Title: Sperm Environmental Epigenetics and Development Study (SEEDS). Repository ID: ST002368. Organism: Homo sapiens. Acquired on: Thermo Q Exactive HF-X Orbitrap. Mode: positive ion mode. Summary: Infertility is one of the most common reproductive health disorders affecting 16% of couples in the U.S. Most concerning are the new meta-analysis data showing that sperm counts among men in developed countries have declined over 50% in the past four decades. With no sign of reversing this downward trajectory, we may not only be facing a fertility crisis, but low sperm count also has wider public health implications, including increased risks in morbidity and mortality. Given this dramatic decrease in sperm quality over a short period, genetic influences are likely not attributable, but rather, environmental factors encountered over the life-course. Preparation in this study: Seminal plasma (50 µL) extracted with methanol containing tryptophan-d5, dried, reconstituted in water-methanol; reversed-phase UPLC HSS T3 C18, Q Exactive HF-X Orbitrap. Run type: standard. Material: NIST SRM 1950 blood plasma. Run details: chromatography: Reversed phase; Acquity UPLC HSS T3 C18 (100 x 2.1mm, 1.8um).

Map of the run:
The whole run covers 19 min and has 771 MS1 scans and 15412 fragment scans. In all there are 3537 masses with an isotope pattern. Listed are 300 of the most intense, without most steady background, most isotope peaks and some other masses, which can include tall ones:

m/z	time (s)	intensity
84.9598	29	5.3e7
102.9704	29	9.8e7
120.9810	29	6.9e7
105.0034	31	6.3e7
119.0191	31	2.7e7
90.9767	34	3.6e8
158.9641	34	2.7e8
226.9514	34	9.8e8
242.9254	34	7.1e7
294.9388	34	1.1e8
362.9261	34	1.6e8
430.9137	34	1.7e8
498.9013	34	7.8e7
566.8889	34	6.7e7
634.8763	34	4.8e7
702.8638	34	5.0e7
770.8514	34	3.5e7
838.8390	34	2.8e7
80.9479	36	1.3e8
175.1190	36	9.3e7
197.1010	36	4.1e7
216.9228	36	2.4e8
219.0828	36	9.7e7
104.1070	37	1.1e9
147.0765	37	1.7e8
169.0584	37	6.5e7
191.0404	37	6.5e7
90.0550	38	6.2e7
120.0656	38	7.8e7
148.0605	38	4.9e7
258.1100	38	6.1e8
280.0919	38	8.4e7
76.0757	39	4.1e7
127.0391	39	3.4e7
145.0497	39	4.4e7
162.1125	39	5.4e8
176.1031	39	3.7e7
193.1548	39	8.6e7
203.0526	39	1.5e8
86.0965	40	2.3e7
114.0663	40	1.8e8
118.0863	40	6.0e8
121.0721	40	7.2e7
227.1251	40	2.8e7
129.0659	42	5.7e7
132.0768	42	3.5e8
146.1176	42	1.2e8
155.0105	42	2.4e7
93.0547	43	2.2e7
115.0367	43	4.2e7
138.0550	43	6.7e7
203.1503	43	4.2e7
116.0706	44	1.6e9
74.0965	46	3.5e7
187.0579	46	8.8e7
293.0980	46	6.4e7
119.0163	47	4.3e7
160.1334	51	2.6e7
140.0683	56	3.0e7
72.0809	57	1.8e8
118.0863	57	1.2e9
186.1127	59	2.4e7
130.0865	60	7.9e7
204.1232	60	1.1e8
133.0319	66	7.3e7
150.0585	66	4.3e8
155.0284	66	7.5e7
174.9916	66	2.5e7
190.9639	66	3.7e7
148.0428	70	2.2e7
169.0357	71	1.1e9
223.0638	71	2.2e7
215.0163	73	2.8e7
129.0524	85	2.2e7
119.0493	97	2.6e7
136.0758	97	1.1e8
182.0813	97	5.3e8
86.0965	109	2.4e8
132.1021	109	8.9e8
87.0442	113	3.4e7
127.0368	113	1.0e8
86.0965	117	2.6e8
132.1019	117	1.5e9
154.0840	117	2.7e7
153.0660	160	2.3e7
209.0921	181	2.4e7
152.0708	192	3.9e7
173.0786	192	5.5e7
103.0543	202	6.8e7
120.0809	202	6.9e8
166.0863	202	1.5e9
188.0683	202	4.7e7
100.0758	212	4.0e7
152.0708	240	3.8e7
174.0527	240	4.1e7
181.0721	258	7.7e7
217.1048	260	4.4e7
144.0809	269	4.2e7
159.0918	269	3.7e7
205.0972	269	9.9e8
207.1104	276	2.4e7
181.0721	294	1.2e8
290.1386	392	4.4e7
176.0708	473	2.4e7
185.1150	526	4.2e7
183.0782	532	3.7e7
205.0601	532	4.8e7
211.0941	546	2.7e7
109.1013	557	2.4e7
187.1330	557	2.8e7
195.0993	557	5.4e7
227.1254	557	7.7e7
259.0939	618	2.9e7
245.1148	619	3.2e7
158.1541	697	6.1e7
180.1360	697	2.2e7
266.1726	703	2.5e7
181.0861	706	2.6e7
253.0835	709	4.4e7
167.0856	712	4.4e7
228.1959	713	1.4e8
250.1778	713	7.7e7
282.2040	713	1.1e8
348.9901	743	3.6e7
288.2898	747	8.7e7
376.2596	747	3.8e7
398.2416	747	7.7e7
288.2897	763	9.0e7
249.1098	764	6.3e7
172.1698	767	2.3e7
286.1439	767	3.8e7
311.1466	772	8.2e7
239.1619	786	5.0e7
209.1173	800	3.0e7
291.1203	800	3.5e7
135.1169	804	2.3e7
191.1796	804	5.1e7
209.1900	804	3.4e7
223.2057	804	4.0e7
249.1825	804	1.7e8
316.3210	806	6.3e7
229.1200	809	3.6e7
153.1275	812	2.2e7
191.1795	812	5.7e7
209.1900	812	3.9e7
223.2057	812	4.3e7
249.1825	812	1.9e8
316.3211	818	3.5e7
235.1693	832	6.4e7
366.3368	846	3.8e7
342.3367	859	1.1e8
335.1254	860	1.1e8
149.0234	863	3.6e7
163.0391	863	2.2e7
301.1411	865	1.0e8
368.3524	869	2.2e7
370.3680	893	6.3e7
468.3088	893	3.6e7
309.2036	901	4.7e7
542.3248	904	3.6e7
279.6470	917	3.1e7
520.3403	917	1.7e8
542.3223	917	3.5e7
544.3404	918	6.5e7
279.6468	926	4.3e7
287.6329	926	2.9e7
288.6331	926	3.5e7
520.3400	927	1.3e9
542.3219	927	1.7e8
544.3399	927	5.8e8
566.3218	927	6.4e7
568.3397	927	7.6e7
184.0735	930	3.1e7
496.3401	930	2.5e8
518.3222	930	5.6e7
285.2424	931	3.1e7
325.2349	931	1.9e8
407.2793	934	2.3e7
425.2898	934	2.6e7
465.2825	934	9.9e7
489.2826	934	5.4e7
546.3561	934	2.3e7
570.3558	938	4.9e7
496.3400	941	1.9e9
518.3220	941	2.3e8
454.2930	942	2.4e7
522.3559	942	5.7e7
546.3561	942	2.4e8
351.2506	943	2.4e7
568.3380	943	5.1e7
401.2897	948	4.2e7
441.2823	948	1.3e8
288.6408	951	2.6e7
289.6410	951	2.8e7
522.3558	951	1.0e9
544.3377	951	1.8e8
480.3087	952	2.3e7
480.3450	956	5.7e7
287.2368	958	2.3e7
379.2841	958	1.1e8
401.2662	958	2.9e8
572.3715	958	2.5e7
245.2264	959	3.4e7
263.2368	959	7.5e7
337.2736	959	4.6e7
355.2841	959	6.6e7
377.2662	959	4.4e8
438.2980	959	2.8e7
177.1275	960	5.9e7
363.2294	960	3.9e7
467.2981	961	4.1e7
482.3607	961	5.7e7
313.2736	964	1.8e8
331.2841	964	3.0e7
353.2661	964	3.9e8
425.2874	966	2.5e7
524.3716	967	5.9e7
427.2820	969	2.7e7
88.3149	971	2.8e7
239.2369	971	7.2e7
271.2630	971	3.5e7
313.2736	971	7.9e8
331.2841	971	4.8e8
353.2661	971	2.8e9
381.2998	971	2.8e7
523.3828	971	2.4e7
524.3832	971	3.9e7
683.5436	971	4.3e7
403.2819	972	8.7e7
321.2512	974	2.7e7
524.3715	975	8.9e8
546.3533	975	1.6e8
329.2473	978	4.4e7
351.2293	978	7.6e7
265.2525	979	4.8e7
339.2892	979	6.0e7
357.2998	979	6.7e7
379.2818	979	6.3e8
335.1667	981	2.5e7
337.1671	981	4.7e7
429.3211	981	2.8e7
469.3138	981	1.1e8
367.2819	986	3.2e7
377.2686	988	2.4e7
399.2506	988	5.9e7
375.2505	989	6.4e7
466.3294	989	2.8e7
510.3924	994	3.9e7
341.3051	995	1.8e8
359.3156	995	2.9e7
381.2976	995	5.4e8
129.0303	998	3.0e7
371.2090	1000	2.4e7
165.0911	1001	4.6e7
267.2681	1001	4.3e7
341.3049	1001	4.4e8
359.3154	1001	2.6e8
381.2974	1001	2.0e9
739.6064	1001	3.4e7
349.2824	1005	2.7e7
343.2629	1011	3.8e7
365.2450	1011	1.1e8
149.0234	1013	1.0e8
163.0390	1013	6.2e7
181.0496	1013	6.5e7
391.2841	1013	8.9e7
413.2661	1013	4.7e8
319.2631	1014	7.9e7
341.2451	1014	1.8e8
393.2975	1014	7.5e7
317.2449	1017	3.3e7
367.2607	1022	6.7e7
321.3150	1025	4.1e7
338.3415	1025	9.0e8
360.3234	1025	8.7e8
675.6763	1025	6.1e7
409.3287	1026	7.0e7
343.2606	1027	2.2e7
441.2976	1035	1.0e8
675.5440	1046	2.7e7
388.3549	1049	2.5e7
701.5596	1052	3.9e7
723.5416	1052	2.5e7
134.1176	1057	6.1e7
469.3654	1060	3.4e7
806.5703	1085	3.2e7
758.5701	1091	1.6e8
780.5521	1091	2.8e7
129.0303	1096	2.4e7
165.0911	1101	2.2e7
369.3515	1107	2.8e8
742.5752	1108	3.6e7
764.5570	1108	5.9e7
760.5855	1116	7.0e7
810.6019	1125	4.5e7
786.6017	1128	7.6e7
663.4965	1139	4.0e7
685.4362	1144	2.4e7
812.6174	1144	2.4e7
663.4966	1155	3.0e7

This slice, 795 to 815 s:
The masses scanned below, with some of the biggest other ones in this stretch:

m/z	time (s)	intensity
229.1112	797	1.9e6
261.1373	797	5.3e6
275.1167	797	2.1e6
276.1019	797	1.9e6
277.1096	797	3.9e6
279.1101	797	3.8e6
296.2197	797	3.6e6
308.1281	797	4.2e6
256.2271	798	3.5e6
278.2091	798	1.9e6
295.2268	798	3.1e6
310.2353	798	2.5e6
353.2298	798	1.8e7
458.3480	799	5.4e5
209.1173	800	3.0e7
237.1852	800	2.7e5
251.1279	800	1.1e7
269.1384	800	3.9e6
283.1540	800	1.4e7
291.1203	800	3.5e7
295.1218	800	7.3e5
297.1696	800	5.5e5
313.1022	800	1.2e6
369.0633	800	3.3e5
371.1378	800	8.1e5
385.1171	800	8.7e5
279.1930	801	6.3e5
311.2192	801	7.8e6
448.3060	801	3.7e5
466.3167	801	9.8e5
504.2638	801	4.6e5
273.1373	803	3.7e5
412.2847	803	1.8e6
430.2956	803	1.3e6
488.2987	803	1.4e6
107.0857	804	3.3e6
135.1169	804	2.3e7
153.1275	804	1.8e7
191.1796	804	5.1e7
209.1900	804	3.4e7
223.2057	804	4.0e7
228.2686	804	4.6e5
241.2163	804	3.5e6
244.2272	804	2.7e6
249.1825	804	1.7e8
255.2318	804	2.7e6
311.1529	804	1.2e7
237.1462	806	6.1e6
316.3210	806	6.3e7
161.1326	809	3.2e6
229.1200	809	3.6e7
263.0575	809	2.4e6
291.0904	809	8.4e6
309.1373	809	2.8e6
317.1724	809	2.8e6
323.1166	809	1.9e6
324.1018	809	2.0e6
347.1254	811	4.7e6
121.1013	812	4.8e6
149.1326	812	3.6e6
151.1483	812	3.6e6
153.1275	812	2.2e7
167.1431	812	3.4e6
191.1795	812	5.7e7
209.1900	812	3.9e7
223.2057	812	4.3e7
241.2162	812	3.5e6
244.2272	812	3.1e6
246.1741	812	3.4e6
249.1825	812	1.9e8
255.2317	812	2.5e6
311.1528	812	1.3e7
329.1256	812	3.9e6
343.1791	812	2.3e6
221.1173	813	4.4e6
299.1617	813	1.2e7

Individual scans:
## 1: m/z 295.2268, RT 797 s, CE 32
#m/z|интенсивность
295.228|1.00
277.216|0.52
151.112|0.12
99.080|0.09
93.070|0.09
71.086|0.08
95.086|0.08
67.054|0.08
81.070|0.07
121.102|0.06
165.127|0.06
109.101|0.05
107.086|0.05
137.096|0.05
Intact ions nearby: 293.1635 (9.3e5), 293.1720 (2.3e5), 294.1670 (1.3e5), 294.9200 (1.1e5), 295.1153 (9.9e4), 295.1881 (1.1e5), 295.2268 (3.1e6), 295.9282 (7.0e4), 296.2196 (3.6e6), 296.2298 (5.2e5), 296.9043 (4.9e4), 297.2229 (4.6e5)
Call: Composition C18H31O3+; not identified further. (p = 1.00). Class: Fatty Acyls.
Fragment ions:
- 67.054 = C5H7+
- 71.086 = C5H11+
- 81.070 = C6H9+
- 93.070 = C7H9+
- 95.086 = C7H11+
- 99.080 = C6H11O+
- 107.086 = C8H11+
- 109.101 = C8H13+
- 121.102 = C9H13+
- 137.096 = C9H13O+
- 151.112 = C10H15O+
- 277.216 = C18H29O2+ (H2O lost)
- 295.228 = precursor

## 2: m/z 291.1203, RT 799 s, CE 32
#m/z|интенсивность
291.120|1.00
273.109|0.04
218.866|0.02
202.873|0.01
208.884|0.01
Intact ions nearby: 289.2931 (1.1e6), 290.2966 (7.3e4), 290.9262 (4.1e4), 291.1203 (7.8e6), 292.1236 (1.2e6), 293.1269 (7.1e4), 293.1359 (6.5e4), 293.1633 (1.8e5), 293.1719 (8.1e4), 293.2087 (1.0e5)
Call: Likely formula C14H20O5 ([M+Na]+, ion C14H20NaO5+). Another ion of the same compound would help confirm this. (p = 0.91).
Fragment ions:
- 273.109 = C14H18NaO4+ (H2O lost)
- 291.120 = precursor

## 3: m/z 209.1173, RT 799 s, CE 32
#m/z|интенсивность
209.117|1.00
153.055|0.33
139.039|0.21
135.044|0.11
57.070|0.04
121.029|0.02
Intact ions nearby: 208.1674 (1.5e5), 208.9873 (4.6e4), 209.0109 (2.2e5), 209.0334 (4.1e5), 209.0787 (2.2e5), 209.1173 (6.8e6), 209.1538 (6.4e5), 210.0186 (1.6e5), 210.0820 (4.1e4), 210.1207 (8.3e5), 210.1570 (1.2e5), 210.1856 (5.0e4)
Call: Composition C12H17O3+; not identified further. (p = 1.00).
Fragment ions:
- 57.070 = C4H9+
- 121.029 = C7H5O2+ (C5H12O lost)
- 135.044 = C8H7O2+ (C4H10O lost)
- 139.039 = C7H7O3+ (C5H10 lost)
- 153.055 = C8H9O3+ (C4H8 lost)
- 209.117 = precursor

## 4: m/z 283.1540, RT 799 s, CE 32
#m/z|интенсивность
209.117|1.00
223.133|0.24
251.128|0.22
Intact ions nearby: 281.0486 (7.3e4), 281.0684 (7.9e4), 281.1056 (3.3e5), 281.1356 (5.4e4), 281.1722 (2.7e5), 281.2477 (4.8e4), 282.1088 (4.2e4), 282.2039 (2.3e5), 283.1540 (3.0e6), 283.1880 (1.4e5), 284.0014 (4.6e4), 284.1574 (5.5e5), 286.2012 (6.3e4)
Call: Composition C15H23O5+; not identified further. (p = 1.00).
Fragment ions:
- 209.117 = C12H17O3+ (C3H6O2 lost)
- 223.133 = C13H19O3+ (C2H4O2 lost)
- 251.128 = C14H19O4+ (CH4O lost)

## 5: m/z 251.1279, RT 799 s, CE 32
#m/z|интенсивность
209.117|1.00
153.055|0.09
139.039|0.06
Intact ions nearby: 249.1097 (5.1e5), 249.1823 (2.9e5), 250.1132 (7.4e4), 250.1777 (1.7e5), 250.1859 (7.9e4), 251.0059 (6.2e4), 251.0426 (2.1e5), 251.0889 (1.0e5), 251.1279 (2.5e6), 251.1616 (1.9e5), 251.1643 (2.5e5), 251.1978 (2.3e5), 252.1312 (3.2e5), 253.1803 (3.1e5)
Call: Elutes with scan 4, whose fragments include this mass, so it may be a piece formed before the scan. From this scan alone: Composition C14H19O4+; not identified further. (p = 1.00).
Fragment ions:
- 139.039 = C7H7O3+
- 153.055 = C8H9O3+ (C6H10O lost)
- 209.117 = C12H17O3+ (C2H2O lost)

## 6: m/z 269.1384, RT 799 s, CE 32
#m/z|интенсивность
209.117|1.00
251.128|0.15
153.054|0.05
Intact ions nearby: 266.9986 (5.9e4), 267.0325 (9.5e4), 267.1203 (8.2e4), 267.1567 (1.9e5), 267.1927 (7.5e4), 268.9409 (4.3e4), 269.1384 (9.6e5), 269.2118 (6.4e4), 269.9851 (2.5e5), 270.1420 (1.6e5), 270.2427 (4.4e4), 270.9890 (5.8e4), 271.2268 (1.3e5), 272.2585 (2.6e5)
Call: Elutes with scan 2, and together they fit one molecule, C14H20O5, as [M+Na]+ there and [M+H]+ here. That would make the ion C14H21O5+.
Fragment ions:
- 153.054 = C8H9O3+
- 209.117 = C12H17O3+ (C2H4O2 lost)
- 251.128 = C14H19O4+ (H2O lost)

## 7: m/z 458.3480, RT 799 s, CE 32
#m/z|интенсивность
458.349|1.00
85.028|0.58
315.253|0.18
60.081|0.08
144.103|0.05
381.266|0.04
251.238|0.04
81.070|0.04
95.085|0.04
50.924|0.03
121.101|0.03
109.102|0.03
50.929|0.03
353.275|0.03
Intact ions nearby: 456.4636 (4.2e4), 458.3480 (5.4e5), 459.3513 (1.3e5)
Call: [M+H]+ of CAR 18:1;O2, C25H47NO6 (rule-based lipid annotation).
Fragment ions:
- 60.081 = C3H10N+
- 81.070 = C6H9+
- 85.028 = C4H5O2+
- 95.085 = C7H11+
- 109.102 = C8H13+
- 121.101 = C9H13+
- 251.238 = C17H31O+
- 315.253 = C18H35O4+
- 458.349 = precursor

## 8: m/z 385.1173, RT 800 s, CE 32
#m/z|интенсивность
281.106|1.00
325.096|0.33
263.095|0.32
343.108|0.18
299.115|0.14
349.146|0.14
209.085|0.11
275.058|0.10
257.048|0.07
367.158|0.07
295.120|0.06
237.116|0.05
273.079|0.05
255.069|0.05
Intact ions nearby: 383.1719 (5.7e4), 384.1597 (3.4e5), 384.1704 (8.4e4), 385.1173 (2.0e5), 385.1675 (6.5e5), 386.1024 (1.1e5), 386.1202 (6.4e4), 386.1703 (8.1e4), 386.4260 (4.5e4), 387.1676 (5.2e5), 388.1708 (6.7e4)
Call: Losses from the precursor: C2H4O2 to 325.096. Ranked ion formulas (unconfirmed): C15H21N4O6S+ 0.29. The spectrum may be mixed.

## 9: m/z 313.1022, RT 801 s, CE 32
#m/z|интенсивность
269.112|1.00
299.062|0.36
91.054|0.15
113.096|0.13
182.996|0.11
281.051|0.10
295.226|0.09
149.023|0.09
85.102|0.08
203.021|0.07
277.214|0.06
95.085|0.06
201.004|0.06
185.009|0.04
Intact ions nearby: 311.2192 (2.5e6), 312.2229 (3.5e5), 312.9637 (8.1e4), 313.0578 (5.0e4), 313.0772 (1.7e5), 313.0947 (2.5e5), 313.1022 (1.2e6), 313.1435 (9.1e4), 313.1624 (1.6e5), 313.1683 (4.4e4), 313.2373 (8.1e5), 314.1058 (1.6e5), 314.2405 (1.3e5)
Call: Elutes with scan 2, and together they fit one molecule, C14H20O5, as [M+Na]+ there and [M+2Na-H]+ here. Going by this scan only: Losses from the precursor: CO2 to 269.112. Fragments with one fitting formula: 113.096 C7H13O+, 91.054 C7H7+, 85.102 C6H13+. The spectrum may be mixed.

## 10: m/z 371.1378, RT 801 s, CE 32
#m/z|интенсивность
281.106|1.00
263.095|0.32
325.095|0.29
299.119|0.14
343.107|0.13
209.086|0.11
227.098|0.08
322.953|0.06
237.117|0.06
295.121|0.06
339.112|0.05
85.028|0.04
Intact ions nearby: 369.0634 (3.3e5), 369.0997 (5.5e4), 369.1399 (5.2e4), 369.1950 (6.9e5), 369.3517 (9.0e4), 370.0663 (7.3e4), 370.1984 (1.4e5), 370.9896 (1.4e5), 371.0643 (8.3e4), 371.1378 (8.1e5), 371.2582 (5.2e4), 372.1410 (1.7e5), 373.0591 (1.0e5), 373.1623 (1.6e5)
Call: Losses from the precursor: C2H4 to 343.107, C2H6O to 325.095, C6H10O5 to 209.086.

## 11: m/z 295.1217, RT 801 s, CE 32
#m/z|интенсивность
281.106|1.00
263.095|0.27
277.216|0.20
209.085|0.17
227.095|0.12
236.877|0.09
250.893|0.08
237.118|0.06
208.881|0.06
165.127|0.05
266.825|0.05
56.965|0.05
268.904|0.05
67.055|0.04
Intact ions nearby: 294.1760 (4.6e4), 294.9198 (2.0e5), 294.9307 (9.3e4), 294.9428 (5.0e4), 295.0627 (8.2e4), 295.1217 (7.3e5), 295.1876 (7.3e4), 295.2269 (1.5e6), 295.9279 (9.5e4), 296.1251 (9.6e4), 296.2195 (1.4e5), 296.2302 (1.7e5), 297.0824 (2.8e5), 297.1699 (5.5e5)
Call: Fragments with one fitting formula: 165.127 C11H17O+. Ranked ion formulas (unconfirmed): C12H23O6S+ 0.15. The spectrum may be mixed.

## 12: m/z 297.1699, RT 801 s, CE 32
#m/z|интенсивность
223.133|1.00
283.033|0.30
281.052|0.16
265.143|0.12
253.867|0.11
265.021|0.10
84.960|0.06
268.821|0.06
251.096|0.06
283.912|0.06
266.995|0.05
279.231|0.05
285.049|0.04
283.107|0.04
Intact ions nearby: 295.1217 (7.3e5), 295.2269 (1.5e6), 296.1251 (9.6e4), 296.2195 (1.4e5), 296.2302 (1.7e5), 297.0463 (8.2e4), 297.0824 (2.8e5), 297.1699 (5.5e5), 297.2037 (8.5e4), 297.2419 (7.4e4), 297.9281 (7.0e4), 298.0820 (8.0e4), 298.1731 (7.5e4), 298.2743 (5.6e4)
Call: Tentative composition C16H25O5+. This spectrum alone may not be enough to confirm it. (p = 0.64).
Fragment ions:
- 223.133 = C13H19O3+ (C3H6O2 lost)
- 265.143 = C15H21O4+ (CH4O lost)

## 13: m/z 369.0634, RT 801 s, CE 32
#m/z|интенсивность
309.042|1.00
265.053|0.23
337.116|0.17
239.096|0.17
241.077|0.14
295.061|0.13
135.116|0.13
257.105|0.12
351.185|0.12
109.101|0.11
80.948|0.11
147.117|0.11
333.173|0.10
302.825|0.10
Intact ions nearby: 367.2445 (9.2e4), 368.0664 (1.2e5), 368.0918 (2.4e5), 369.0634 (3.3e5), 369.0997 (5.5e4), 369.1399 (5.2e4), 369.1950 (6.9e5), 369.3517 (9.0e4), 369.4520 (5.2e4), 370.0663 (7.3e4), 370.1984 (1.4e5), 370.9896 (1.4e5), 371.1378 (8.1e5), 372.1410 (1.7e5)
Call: Losses from the precursor: C2H4O2 to 309.042. Fragments with one fitting formula: 147.117 C11H15+, 109.101 C8H13+. The spectrum may be mixed.

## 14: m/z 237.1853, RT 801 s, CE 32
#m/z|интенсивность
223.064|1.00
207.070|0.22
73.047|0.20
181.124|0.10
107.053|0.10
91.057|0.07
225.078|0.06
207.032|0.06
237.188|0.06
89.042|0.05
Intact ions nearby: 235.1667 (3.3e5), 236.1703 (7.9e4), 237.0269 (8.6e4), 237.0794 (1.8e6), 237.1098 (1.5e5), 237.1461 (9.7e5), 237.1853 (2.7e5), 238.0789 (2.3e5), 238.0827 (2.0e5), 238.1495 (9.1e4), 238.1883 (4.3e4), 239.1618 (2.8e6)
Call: Reads as siloxane background ion. (p = 0.95) The spectrum may be mixed.

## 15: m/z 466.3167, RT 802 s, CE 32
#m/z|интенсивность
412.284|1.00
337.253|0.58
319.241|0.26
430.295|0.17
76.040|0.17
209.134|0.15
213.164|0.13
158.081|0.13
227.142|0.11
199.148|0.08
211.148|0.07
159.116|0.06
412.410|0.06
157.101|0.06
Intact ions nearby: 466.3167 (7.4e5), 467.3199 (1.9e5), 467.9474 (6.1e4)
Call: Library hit: glycocholic acid; C26H43NO6; [M+H]+; CC(CCC(=O)NCC(=O)O)C1CCC2C3C(O)CC4CC(O)CCC4(C)C3CC(O)C12C. Belongs to Lipids and lipid-like molecules > Steroids and steroid derivatives.
Fragment ions:
- 76.040 = C2H6NO2+
- 157.101 = C12H13+
- 158.081 = C7H12NO3+ (piece *C(C)CCC(=O)NCC(=O)O)
- 159.116 = C12H15+
- 199.148 = C15H19+
- 211.148 = C16H19+
- 213.164 = C16H21+
- 319.241 = C24H31+
- 337.253 = C24H33O+
- 412.284 = C26H38NO3+ (3 H2O lost)
- 430.295 = C26H40NO4+ (2 H2O lost)

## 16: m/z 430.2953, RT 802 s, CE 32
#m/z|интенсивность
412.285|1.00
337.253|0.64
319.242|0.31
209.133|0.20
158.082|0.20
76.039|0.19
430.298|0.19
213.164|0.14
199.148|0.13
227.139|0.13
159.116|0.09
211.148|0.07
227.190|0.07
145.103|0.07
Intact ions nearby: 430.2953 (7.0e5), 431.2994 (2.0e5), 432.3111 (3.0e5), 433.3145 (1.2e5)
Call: Comes out with scan 15, and together they fit one molecule, C26H43NO6, as [M+H]+ there and [M+H-2H2O]+ here. The ion is then C26H40NO4+.
Fragment ions:
- 76.039 = C2H6NO2+
- 158.082 = C7H12NO3+
- 159.116 = C12H15+
- 199.148 = C15H19+
- 209.133 = C16H17+
- 211.148 = C16H19+
- 213.164 = C16H21+
- 319.242 = C24H31+
- 337.253 = C24H33O+ (C2H7NO3 lost)
- 412.285 = C26H38NO3+ (H2O lost)
- 430.298 = precursor

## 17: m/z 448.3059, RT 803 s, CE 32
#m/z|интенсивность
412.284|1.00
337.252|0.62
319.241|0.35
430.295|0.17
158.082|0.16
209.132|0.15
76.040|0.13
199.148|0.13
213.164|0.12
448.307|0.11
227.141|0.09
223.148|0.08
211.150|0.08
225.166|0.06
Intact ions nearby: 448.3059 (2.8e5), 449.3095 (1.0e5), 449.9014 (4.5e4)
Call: Appears at about the same time as scan 15, and the two masses fit one molecule, C26H43NO6, as [M+H]+ there and [M+H-H2O]+ here. [M+H-H2O]+ of glycocholic acid (C26H43NO6); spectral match. CC(CCC(=O)NCC(=O)O)C1CCC2C3C(O)CC4CC(O)CCC4(C)C3CC(O)C12C. Class: Lipids and lipid-like molecules / Steroids and steroid derivatives.
Fragment ions:
- 76.040 = C2H6NO2+
- 158.082 = C7H12NO3+ (piece *C(C)CCC(=O)NCC(=O)O)
- 199.148 = C15H19+
- 209.132 = C16H17+
- 213.164 = C16H21+
- 223.148 = C17H19+
- 319.241 = C24H31+
- 337.252 = C24H33O+
- 412.284 = C26H38NO3+ (2 H2O lost)
- 430.295 = C26H40NO4+ (H2O lost)
- 448.307 = precursor

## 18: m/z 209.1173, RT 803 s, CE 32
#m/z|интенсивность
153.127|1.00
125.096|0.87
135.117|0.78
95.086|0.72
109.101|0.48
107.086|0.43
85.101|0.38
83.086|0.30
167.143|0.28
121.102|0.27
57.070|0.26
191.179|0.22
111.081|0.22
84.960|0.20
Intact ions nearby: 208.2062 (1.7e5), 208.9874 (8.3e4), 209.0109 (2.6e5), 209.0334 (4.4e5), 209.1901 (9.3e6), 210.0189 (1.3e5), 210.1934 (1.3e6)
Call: Composition C12H17O3+; not identified further. (p = 0.99).
Fragment ions:
- 57.070 = C4H9+
- 83.086 = C6H11+
- 85.101 = C6H13+
- 95.086 = C7H11+
- 107.086 = C8H11+
- 109.101 = C8H13+
- 111.081 = C7H11O+ (C5H6O2 lost)
- 121.102 = C9H13+ (C3H4O3 lost)
- 125.096 = C8H13O+ (C4H4O2 lost)
- 135.117 = C10H15+ (C2H2O3 lost)
- 153.127 = C10H17O+ (C2O2 lost)

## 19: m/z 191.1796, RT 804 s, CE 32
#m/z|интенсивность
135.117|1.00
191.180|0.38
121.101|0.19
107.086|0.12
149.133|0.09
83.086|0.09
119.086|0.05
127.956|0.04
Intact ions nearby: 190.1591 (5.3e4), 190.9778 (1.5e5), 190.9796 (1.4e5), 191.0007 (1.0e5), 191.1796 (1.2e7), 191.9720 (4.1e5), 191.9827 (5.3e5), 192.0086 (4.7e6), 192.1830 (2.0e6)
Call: Composition C14H23+; not identified further. (p = 1.00).
Fragment ions:
- 83.086 = C6H11+
- 107.086 = C8H11+ (C6H12 lost)
- 119.086 = C9H11+ (C5H12 lost)
- 121.101 = C9H13+ (C5H10 lost)
- 135.117 = C10H15+ (C4H8 lost)
- 149.133 = C11H17+ (C3H6 lost)
- 191.180 = precursor

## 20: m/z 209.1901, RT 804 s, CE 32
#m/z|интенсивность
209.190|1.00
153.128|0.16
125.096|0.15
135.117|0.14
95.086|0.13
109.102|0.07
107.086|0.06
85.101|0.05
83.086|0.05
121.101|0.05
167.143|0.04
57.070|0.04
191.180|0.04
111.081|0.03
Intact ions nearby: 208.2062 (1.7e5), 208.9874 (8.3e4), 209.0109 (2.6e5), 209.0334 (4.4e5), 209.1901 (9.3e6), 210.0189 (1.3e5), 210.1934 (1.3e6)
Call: Composition C14H25O+; not identified further. (p = 1.00).
Fragment ions:
- 57.070 = C4H9+
- 83.086 = C6H11+
- 85.101 = C6H13+
- 95.086 = C7H11+
- 107.086 = C8H11+
- 109.102 = C8H13+
- 111.081 = C7H11O+ (C7H14 lost)
- 121.101 = C9H13+ (C5H12O lost)
- 125.096 = C8H13O+ (C6H12 lost)
- 135.117 = C10H15+ (C4H10O lost)
- 153.128 = C10H17O+ (C4H8 lost)
- 167.143 = C11H19O+ (C3H6 lost)
- 191.180 = C14H23+ (H2O lost)
- 209.190 = precursor

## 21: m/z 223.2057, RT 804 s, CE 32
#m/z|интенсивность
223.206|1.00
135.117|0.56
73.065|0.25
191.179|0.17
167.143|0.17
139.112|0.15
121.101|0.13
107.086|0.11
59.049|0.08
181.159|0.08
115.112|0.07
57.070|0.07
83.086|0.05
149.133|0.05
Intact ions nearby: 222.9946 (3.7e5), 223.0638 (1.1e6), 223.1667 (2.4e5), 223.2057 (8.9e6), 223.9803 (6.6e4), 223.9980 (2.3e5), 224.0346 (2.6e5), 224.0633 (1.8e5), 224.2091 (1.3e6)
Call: Composition C15H27O+; not identified further. (p = 1.00).
Fragment ions:
- 57.070 = C4H9+
- 59.049 = C3H7O+
- 73.065 = C4H9O+
- 83.086 = C6H11+
- 107.086 = C8H11+
- 115.112 = C7H15O+
- 121.101 = C9H13+
- 135.117 = C10H15+ (C5H12O lost)
- 139.112 = C9H15O+ (C6H12 lost)
- 149.133 = C11H17+ (C4H10O lost)
- 167.143 = C11H19O+ (C4H8 lost)
- 181.159 = C12H21O+ (C3H6 lost)
- 191.179 = C14H23+ (CH4O lost)
- 223.206 = precursor

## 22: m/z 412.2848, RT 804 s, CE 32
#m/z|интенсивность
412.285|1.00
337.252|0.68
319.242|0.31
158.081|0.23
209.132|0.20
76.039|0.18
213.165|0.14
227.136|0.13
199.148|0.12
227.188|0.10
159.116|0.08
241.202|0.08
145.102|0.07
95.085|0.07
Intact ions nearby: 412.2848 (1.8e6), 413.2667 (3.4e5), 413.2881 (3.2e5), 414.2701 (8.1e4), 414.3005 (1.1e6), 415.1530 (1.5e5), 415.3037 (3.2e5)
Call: Appears at about the same time as scan 15, which has this ion among its fragments, so it may be a piece formed before the scan. Without that clue: Composition C26H38NO3+; not identified further. (p = 0.99). Class: Steroids and steroid derivatives. Possibly formed in the source.
Fragment ions:
- 76.039 = C2H6NO2+
- 95.085 = C7H11+
- 145.102 = C11H13+
- 158.081 = C7H12NO3+
- 199.148 = C15H19+
- 209.132 = C16H17+
- 213.165 = C16H21+
- 319.242 = C24H31+ (C2H7NO3 lost)
- 337.252 = C24H33O+ (C2H5NO2 lost)
- 412.285 = precursor

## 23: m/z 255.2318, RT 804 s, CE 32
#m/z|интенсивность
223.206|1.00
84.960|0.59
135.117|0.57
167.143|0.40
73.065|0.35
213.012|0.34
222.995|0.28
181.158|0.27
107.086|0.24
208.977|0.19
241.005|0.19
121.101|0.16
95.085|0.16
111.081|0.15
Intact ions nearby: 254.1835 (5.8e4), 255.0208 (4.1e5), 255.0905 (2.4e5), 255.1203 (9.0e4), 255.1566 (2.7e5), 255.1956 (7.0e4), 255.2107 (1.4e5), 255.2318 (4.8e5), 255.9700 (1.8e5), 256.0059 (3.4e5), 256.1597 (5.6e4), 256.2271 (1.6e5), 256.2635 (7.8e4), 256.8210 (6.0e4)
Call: Composition C16H31O2+; not identified further. (p = 1.00).
Fragment ions:
- 73.065 = C4H9O+
- 95.085 = C7H11+
- 107.086 = C8H11+
- 111.081 = C7H11O+
- 121.101 = C9H13+
- 135.117 = C10H15+
- 167.143 = C11H19O+ (C5H12O lost)
- 181.158 = C12H21O+ (C4H10O lost)
- 223.206 = C15H27O+ (CH4O lost)

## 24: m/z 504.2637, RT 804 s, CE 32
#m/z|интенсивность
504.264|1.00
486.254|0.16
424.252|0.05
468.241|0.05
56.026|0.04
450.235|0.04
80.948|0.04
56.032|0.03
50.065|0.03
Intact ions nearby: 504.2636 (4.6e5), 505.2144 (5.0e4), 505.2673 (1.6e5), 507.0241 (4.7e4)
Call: Losses from the precursor: H2O to 486.254. Ranked ion formulas (unconfirmed): C24H42NO8S+ 0.15.

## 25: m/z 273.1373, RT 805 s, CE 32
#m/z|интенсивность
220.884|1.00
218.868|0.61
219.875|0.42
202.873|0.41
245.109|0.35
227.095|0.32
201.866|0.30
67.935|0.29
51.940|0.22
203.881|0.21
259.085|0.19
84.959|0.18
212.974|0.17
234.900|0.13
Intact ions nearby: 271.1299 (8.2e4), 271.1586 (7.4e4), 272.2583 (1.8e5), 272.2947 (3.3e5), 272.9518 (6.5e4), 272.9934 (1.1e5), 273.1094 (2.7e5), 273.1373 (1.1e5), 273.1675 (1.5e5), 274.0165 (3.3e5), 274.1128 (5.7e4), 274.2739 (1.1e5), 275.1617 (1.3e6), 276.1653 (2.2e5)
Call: Losses from the precursor: C2H6O to 227.095. The spectrum may be mixed.

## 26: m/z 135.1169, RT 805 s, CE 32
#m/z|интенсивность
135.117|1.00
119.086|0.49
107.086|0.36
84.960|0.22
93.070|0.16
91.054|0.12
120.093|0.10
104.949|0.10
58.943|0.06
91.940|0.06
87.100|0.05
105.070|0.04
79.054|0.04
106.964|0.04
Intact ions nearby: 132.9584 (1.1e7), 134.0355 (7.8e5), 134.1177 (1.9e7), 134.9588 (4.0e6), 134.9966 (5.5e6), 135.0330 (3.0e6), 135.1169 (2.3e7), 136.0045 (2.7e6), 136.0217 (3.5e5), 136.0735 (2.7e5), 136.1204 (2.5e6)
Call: Elutes with scan 19, whose fragments include this mass, so it may be a piece broken off in the ion source. Without that clue: Composition C10H15+; not identified further. (p = 1.00).
Fragment ions:
- 79.054 = C6H7+ (C4H8 lost)
- 91.054 = C7H7+ (C3H8 lost)
- 93.070 = C7H9+ (C3H6 lost)
- 105.070 = C8H9+ (C2H6 lost)
- 107.086 = C8H11+ (C2H4 lost)
- 119.086 = C9H11+ (CH4 lost)
- 120.093 = C9H12+•
- 135.117 = precursor

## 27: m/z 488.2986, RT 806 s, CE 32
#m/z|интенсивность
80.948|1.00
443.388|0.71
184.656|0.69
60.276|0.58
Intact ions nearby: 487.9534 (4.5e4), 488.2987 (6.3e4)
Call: Elutes with scan 15, and together they fit one molecule, C26H43NO6, as [M+H]+ there and [M+Na]+ here. The ion is then C26H43NNaO6+.

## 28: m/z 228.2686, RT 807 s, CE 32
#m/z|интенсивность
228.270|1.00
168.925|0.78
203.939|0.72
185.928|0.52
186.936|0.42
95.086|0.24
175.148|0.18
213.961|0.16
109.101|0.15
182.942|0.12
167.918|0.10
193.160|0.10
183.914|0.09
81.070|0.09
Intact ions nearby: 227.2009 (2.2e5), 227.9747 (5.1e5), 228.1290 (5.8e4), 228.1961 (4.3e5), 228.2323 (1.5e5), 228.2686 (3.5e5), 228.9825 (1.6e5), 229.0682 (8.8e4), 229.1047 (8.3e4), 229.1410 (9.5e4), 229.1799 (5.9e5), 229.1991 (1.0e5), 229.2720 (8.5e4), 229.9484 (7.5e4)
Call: No annotation. The spectrum may be mixed.

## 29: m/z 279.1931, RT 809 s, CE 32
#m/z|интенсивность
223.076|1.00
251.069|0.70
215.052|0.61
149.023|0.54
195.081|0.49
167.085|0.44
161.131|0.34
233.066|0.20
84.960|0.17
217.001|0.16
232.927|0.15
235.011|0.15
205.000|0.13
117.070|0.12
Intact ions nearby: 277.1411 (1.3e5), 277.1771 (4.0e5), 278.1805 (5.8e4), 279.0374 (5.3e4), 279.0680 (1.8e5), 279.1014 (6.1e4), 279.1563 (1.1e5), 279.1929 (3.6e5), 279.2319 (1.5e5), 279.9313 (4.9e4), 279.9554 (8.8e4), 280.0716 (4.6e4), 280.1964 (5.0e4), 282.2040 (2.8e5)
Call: No annotation. The spectrum may be mixed.

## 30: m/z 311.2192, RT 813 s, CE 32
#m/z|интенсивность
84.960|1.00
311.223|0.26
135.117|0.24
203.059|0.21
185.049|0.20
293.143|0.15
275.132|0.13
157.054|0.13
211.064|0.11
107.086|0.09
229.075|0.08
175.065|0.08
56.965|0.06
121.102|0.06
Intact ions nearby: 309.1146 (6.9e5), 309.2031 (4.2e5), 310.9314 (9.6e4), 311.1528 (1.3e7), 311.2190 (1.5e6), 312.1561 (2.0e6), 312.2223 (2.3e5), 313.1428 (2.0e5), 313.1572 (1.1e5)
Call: Fragments with one fitting formula: 107.086 C8H11+. The spectrum may be mixed.

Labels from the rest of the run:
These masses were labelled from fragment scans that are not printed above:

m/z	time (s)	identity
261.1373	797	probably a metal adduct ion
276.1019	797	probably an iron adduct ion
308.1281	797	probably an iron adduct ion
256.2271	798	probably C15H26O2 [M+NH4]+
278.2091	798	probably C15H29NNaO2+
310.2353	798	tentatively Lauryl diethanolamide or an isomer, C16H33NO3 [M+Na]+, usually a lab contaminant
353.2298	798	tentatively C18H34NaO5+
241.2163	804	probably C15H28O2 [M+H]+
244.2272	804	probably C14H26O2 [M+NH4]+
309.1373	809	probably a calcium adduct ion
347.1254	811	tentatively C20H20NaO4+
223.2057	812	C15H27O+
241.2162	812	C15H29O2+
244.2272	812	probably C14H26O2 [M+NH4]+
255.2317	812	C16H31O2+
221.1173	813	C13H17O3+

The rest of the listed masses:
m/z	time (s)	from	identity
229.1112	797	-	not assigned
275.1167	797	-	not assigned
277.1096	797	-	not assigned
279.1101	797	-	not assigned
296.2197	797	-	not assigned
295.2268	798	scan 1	C18H31O3+
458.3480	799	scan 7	CAR 18:1;O2, C25H47NO6 [M+H]+
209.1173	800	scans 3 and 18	C12H17O3+
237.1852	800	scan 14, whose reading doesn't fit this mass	not assigned
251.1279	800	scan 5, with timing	C14H19O4+, probably an in-source fragment of the molecule that gives 283.1540 (C15H23O5+)
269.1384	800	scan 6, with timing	probably [M+H]+ of the molecule that gives 291.1203 (C14H20O5)
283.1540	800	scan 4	C15H23O5+
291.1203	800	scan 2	probably C14H20O5 [M+Na]+
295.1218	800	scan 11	not assigned
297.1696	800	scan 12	tentatively C16H25O5+
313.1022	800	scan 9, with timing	probably [M+2Na-H]+ of the molecule that gives 291.1203 (C14H20O5)
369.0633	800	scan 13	not assigned
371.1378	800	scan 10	not assigned
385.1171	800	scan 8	not assigned
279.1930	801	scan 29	not assigned
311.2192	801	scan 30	not assigned
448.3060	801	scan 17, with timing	probably [M+H-H2O]+ of the molecule that gives 466.3167 (putatively glycocholic acid)
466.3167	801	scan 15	putatively glycocholic acid, C26H43NO6 [M+H]+
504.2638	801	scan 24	not assigned
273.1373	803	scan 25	not assigned
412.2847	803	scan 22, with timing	C26H38NO3+, probably an in-source fragment of the molecule that gives 466.3167 (putatively glycocholic acid)
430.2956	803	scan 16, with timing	probably [M+H-2H2O]+ of the molecule that gives 466.3167 (putatively glycocholic acid)
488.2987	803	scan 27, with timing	probably [M+Na]+ of the molecule that gives 466.3167 (putatively glycocholic acid)
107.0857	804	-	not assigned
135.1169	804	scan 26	C10H15+
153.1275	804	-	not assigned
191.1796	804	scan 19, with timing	probably [M+H-2H2O]+ of the molecule that gives 244.2272 (C14H26O2)
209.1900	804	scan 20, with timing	probably [M+H-H2O]+ of the molecule that gives 244.2272 (C14H26O2)
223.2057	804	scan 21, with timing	probably [M+H-H2O]+ of the molecule that gives 241.2163 (C15H28O2)
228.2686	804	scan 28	not assigned
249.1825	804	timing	probably [M+Na]+ of the molecule that gives 244.2272 (C14H26O2)
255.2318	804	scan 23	C16H31O2+
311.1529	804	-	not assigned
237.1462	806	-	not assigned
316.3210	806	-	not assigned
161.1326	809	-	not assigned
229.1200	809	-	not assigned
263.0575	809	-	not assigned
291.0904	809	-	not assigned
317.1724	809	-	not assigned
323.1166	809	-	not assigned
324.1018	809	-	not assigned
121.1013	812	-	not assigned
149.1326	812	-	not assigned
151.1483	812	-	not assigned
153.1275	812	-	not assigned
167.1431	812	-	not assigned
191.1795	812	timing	probably [M+H-2H2O]+ of the molecule that gives 244.2272 (C14H26O2)
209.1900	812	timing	probably [M+H-H2O]+ of the molecule that gives 244.2272 (C14H26O2)
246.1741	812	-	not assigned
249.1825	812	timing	probably [M+Na]+ of the molecule that gives 244.2272 (C14H26O2)
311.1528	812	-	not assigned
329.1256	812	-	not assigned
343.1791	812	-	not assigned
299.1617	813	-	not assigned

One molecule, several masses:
- At 800 s, 3 masses probably come from one molecule, C14H20O5: 291.1203 [M+Na]+, 269.1384 [M+H]+ and 313.1022 [M+2Na-H]+.
- At 801 s, 5 masses probably come from one molecule, putatively glycocholic acid (C26H43NO6): 466.3167 [M+H]+, 488.2987 [M+Na]+, 448.3060 [M+H-H2O]+, 430.2956 [M+H-2H2O]+ and 412.2847 fragment.
- At 804 s, 2 masses probably come from one molecule, C15H28O2: 241.2163 [M+H]+ and 223.2057 [M+H-H2O]+.
- At 804 s, 4 masses probably come from one molecule, C14H26O2: 244.2272 [M+NH4]+, 249.1825 [M+Na]+, 209.1900 [M+H-H2O]+ and 191.1796 [M+H-2H2O]+.
- At 812 s, 4 masses probably come from one molecule, C14H26O2: 244.2272 [M+NH4]+, 249.1825 [M+Na]+, 209.1900 [M+H-H2O]+ and 191.1795 [M+H-2H2O]+.